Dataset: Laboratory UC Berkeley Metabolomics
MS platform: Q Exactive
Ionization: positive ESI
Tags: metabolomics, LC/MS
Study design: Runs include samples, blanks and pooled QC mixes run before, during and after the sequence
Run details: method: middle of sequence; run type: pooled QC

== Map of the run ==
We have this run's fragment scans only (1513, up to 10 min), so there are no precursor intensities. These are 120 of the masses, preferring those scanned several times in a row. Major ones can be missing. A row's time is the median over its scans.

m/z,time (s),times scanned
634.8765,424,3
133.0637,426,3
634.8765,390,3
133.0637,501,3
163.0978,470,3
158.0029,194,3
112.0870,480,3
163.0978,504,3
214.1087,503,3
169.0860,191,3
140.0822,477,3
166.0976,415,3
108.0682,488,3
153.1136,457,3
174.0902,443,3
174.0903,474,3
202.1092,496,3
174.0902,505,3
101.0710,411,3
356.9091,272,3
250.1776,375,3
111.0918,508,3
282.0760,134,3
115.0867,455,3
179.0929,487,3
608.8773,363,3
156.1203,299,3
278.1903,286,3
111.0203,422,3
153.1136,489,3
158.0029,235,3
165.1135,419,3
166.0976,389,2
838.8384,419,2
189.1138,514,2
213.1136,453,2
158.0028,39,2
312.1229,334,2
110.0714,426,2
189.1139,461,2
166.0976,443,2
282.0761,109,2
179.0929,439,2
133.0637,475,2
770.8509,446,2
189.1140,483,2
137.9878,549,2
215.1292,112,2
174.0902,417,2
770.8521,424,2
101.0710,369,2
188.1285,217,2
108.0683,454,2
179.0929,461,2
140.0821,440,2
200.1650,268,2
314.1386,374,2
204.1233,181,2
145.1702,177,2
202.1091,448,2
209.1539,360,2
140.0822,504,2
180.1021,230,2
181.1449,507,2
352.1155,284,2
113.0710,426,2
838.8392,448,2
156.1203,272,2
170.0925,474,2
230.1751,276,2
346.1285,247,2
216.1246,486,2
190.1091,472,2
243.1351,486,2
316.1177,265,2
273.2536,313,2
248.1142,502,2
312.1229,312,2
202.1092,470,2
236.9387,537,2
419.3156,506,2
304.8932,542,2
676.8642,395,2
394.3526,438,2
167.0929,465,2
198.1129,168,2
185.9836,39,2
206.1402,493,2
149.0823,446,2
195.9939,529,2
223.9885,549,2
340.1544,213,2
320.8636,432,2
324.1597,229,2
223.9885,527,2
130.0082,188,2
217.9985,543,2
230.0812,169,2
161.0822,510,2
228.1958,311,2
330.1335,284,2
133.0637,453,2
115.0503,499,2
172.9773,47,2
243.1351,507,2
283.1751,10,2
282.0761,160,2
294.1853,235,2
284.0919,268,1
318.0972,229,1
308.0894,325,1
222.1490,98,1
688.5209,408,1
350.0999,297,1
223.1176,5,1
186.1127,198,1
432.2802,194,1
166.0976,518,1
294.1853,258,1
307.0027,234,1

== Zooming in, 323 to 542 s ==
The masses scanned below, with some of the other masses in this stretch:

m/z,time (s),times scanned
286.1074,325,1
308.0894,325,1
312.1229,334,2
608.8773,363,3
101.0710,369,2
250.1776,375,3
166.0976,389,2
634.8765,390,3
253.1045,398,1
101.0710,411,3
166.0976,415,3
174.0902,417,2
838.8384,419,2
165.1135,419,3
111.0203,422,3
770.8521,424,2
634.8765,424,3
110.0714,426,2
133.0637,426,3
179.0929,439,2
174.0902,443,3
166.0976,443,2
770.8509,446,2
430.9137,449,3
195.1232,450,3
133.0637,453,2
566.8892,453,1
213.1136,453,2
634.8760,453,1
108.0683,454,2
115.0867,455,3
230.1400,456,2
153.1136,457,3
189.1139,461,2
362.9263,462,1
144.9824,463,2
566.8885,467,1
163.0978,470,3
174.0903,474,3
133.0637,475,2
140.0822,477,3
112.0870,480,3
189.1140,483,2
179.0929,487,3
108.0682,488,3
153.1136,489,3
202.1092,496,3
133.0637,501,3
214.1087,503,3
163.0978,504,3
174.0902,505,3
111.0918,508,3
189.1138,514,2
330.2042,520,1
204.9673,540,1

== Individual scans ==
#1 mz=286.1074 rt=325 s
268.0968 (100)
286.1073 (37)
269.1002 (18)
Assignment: [M+H]+ of C16H15NO4, probably Coumarin 343, O=C(O)c1cc2cc3c4c(c2oc1=O)CCCN4CCC3. Estimated probability 0.82. Likely class: Coumarins and derivatives.
Chance of each structure for C16H15NO4 [M+H]+:
Coumarin 343, O=C(O)c1cc2cc3c4c(c2oc1=O)CCCN4CCC3, p=82%
something else, p=18%
Peaks:
286.1073 C16H16NO4+ (precursor)
268.0968 C16H14NO3+ loss of H2O

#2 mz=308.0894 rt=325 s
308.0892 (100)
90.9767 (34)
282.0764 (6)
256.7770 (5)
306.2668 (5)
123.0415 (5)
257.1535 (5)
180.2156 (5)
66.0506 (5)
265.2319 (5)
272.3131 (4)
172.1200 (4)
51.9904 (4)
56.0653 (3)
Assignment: Appears at about the same time as scan 1, and the two masses fit one molecule, C16H15NO4, as [M+H]+ there and [M+Na]+ here. That would make the ion C16H15NNaO4+.

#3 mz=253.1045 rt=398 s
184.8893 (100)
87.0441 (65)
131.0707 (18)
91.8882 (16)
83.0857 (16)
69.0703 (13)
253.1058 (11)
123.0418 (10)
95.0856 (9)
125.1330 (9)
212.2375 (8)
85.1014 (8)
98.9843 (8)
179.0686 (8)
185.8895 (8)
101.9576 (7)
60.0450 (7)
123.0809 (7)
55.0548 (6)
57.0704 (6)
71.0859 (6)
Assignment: Best ion formula, uncertain: C11H18NaO5+. The call may need more than this one scan. Estimated probability 0.66.
Peaks:
253.1058 C11H18NaO5+ (precursor)
179.0686 C8H12NaO3+ loss of C3H6O2
131.0707 C6H11O3+
125.1330 C9H17+
123.0809 C8H11O+
123.0418 C5H8NaO2+
95.0856 C7H11+
87.0441 C4H7O2+
85.1014 C6H13+
83.0857 C6H11+
71.0859 C5H11+
69.0703 C5H9+
57.0704 C4H9+
55.0548 C4H7+

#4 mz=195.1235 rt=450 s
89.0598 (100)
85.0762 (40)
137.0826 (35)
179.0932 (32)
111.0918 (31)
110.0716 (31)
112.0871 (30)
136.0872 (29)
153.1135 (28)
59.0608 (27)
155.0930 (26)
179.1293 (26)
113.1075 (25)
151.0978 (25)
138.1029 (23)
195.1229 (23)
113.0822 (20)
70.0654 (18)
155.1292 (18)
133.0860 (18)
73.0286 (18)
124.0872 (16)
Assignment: Mass differences fit C2H2O to 153.1135. Low-mass fragments fit 155.1292 C7H15N4+, 155.0930 C6H11N4O+, 153.1135 C7H13N4+, 151.0978 C7H11N4+, 138.1029 C7H12N3+, 137.0826 C6H9N4+, 136.0872 C7H10N3+, 133.0860 C6H13O3+, 124.0872 C6H10N3+, 113.1075 C6H13N2+, 113.0822 C4H9N4+, 112.0871 C5H10N3+, 111.0918 C6H11N2+, 110.0716 C5H8N3+, 89.0598 C4H9O2+, 85.0762 C4H9N2+, 70.0654 C4H8N+, 59.0608 C2H7N2+.

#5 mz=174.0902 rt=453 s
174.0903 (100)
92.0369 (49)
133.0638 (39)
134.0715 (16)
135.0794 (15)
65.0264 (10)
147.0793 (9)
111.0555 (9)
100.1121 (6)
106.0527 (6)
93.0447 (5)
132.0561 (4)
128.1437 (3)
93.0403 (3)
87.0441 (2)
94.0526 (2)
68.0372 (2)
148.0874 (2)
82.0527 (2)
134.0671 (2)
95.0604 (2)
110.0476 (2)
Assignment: Mass differences fit HCN to 147.0793. Low-mass fragments fit 134.0715 C7H8N3+, 132.0561 C7H6N3+, 100.1121 C6H14N+.

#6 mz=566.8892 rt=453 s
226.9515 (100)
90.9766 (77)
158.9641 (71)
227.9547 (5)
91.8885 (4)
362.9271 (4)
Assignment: Likely salt cluster ion. Estimated probability 0.80.

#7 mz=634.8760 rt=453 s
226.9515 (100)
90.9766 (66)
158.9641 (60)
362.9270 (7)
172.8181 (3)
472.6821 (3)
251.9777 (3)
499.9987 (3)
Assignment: Likely salt cluster ion. Estimated probability 0.80.

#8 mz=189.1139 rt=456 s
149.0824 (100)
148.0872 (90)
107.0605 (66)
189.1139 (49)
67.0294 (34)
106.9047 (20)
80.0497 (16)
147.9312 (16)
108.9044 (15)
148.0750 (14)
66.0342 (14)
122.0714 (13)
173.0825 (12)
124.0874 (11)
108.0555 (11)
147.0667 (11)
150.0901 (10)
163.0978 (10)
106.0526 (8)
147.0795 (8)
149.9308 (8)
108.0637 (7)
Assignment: Best ion formula, uncertain: C10H13N4+. Estimated probability 0.69.
Peaks:
189.1139 C10H13N4+ (precursor)
173.0825 C9H9N4+ loss of CH4
163.0978 C8H11N4+ loss of C2H2
149.0824 C7H9N4+ loss of C3H4
148.0872 C8H10N3+ loss of C2H3N
148.0750 C7H8N4+•
147.0667 C7H7N4+ loss of C3H6
124.0874 C6H10N3+ loss of C4H3N
122.0714 C6H8N3+ loss of C4H5N
108.0555 C5H6N3+ loss of C5H7N
107.0605 C6H7N2+ loss of C4H6N2
80.0497 C5H6N+
67.0294 C3H3N2+
66.0342 C4H4N+

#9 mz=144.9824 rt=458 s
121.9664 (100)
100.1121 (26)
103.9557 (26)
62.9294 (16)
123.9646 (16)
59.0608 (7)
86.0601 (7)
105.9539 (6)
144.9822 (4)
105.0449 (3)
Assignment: Likely inorganic or metal-containing ion. Estimated probability 0.80.

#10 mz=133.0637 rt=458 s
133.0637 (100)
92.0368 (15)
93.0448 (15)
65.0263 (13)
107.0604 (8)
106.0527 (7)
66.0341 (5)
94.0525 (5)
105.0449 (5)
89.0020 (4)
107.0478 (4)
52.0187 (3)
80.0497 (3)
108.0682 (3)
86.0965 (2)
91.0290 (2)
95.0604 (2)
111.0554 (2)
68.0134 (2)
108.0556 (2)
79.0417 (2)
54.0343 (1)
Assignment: Mass differences fit HCN to 106.0527. Low-mass fragments fit 105.0449 C6H5N2+, 93.0448 C5H5N2+, 91.0290 C5H3N2+, 86.0965 C5H12N+, 66.0341 C4H4N+.

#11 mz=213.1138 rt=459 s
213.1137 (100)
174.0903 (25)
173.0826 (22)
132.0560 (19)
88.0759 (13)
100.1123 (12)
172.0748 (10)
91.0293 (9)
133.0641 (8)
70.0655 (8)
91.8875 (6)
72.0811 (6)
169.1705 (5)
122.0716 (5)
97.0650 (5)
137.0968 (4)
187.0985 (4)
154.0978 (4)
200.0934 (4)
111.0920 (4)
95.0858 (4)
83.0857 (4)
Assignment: C12H13N4+; most likely C12H12N4 as [M+H]+. No structure assigned. This scan alone may not settle the call. Estimated probability 0.78.
Peaks:
213.1137 C12H13N4+ (precursor)
187.0985 C10H11N4+ loss of C2H2
174.0903 C9H10N4+•
173.0826 C9H9N4+ loss of C3H4
172.0748 C9H8N4+•
133.0641 C7H7N3+•
132.0560 C7H6N3+ loss of C5H7N
122.0716 C6H8N3+ loss of C6H5N
91.0293 C5H3N2+
70.0655 C4H8N+

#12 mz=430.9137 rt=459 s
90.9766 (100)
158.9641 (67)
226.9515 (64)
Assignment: Likely salt cluster ion. Estimated probability 0.84.

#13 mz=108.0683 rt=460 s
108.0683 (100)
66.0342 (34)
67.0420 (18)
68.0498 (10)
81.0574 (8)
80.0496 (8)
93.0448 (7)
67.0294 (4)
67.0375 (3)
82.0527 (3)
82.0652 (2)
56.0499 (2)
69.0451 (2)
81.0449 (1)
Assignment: Mass differences fit HCN to 81.0574. Low-mass fragments fit 93.0448 C5H5N2+, 80.0496 C5H6N+, 68.0498 C4H6N+, 67.0294 C3H3N2+, 66.0342 C4H4N+.

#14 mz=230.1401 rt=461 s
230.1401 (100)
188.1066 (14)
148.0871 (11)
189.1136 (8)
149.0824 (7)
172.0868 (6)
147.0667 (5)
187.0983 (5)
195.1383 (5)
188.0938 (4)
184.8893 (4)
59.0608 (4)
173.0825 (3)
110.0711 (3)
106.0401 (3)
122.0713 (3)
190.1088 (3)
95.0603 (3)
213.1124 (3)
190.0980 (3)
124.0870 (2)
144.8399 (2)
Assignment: Best ion formula, uncertain: C12H16N5+. Estimated probability 0.67.
Peaks:
230.1401 C12H16N5+ (precursor)
189.1136 C10H13N4+ loss of C2H3N
188.1066 C10H12N4+•
188.0938 C9H10N5+ loss of C3H6
187.0983 C10H11N4+ loss of C2H5N
173.0825 C9H9N4+ loss of C3H7N
172.0868 C10H10N3+ loss of C2H6N2
149.0824 C7H9N4+ loss of C5H7N
148.0871 C8H10N3+ loss of C4H6N2
147.0667 C7H7N4+ loss of C5H9N
124.0870 C6H10N3+
122.0713 C6H8N3+
110.0711 C5H8N3+
106.0401 C5H4N3+
95.0603 C5H7N2+
59.0608 C2H7N2+

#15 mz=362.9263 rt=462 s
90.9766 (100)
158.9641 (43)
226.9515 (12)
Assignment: Likely salt cluster ion. Estimated probability 0.94.

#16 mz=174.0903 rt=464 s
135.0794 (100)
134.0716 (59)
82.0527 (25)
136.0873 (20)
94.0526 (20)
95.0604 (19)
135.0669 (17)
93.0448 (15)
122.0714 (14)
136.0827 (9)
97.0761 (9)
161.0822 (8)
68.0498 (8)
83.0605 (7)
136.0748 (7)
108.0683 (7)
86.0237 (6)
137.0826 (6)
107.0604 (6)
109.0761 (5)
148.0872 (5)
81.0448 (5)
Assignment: Low-mass fragments fit 161.0822 C8H9N4+, 135.0669 C6H7N4+, 134.0716 C7H8N3+, 107.0604 C6H7N2+, 97.0761 C5H9N2+, 68.0498 C4H6N+.

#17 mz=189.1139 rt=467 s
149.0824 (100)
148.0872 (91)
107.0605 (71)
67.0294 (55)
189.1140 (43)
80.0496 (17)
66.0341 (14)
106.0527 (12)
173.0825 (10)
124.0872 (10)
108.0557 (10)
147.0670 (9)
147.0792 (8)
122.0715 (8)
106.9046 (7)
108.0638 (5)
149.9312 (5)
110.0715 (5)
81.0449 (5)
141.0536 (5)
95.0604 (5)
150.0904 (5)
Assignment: Best ion formula, uncertain: C10H13N4+. Estimated probability 0.69.
Peaks:
189.1140 C10H13N4+ (precursor)
173.0825 C9H9N4+ loss of CH4
149.0824 C7H9N4+ loss of C3H4
148.0872 C8H10N3+ loss of C2H3N
147.0670 C7H7N4+ loss of C3H6
124.0872 C6H10N3+ loss of C4H3N
122.0715 C6H8N3+ loss of C4H5N
110.0715 C5H8N3+ loss of C5H5N
108.0557 C5H6N3+ loss of C5H7N
107.0605 C6H7N2+ loss of C4H6N2
106.0527 C6H6N2+•
95.0604 C5H7N2+ loss of C5H6N2
81.0449 C4H5N2+
80.0496 C5H6N+
67.0294 C3H3N2+
66.0341 C4H4N+

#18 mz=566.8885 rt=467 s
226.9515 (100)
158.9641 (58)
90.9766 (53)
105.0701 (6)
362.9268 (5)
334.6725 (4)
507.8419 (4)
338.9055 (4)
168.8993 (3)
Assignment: Likely salt cluster ion. Estimated probability 0.80.

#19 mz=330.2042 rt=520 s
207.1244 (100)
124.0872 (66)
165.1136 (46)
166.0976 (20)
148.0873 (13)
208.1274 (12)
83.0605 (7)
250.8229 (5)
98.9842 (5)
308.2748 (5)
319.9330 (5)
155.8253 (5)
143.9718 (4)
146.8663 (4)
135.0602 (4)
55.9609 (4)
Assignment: Low-mass fragments fit 166.0976 C8H12N3O+, 165.1136 C8H13N4+, 124.0872 C6H10N3+, 83.0605 C4H7N2+.

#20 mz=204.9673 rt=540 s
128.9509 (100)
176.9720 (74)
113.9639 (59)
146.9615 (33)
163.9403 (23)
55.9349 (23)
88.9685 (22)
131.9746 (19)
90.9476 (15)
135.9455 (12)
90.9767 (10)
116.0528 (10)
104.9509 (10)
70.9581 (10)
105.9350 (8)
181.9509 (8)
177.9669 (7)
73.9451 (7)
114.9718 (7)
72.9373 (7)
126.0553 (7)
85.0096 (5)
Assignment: Likely inorganic or metal-containing ion. Estimated probability 0.80.

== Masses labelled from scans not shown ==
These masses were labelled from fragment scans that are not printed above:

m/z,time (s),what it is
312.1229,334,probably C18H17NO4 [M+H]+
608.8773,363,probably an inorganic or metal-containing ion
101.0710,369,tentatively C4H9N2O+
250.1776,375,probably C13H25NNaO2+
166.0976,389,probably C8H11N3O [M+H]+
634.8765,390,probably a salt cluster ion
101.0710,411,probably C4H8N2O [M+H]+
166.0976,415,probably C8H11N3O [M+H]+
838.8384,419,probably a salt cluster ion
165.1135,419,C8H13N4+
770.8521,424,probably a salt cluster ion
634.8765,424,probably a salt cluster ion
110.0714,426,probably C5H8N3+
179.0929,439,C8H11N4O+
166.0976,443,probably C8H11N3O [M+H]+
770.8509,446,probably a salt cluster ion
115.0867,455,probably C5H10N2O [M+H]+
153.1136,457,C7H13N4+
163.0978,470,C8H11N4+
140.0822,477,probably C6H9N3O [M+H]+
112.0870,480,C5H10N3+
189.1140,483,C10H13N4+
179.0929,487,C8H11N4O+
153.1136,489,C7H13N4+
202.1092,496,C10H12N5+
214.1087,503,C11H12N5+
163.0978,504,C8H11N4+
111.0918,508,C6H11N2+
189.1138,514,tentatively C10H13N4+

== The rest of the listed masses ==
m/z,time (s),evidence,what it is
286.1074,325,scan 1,"likely Coumarin 343, C16H15NO4 [M+H]+, usually a lab contaminant"
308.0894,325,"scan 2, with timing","probably [M+Na]+ of the molecule that gives 286.1074 (likely Coumarin 343), usually a lab contaminant"
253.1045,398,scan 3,tentatively C11H18NaO5+
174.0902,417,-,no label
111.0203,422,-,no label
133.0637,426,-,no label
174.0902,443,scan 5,no label
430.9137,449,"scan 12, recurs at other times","probably a salt cluster ion (perhaps background, or a peak's tail)"
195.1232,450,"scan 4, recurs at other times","no label (perhaps background, or a peak's tail)"
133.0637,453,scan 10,no label
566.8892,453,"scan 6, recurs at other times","probably a salt cluster ion (perhaps background, or a peak's tail)"
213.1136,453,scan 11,probably C12H12N4 [M+H]+
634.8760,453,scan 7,probably a salt cluster ion
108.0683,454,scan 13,no label
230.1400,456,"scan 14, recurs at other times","tentatively C12H16N5+ (perhaps background, or a peak's tail)"
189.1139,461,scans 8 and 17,tentatively C10H13N4+
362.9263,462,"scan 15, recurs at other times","probably a salt cluster ion (perhaps background, or a peak's tail)"
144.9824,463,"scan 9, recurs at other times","probably an inorganic or metal-containing ion (perhaps background, or a peak's tail)"
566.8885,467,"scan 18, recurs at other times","probably a salt cluster ion (perhaps background, or a peak's tail)"
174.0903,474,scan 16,no label
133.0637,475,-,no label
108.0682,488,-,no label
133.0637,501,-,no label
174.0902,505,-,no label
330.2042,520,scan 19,no label
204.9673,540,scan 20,probably an inorganic or metal-containing ion

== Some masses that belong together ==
- At 325 s, 2 masses probably come from one molecule, likely Coumarin 343 (C16H15NO4), usually a lab contaminant: 286.1074 [M+H]+ and 308.0894 [M+Na]+.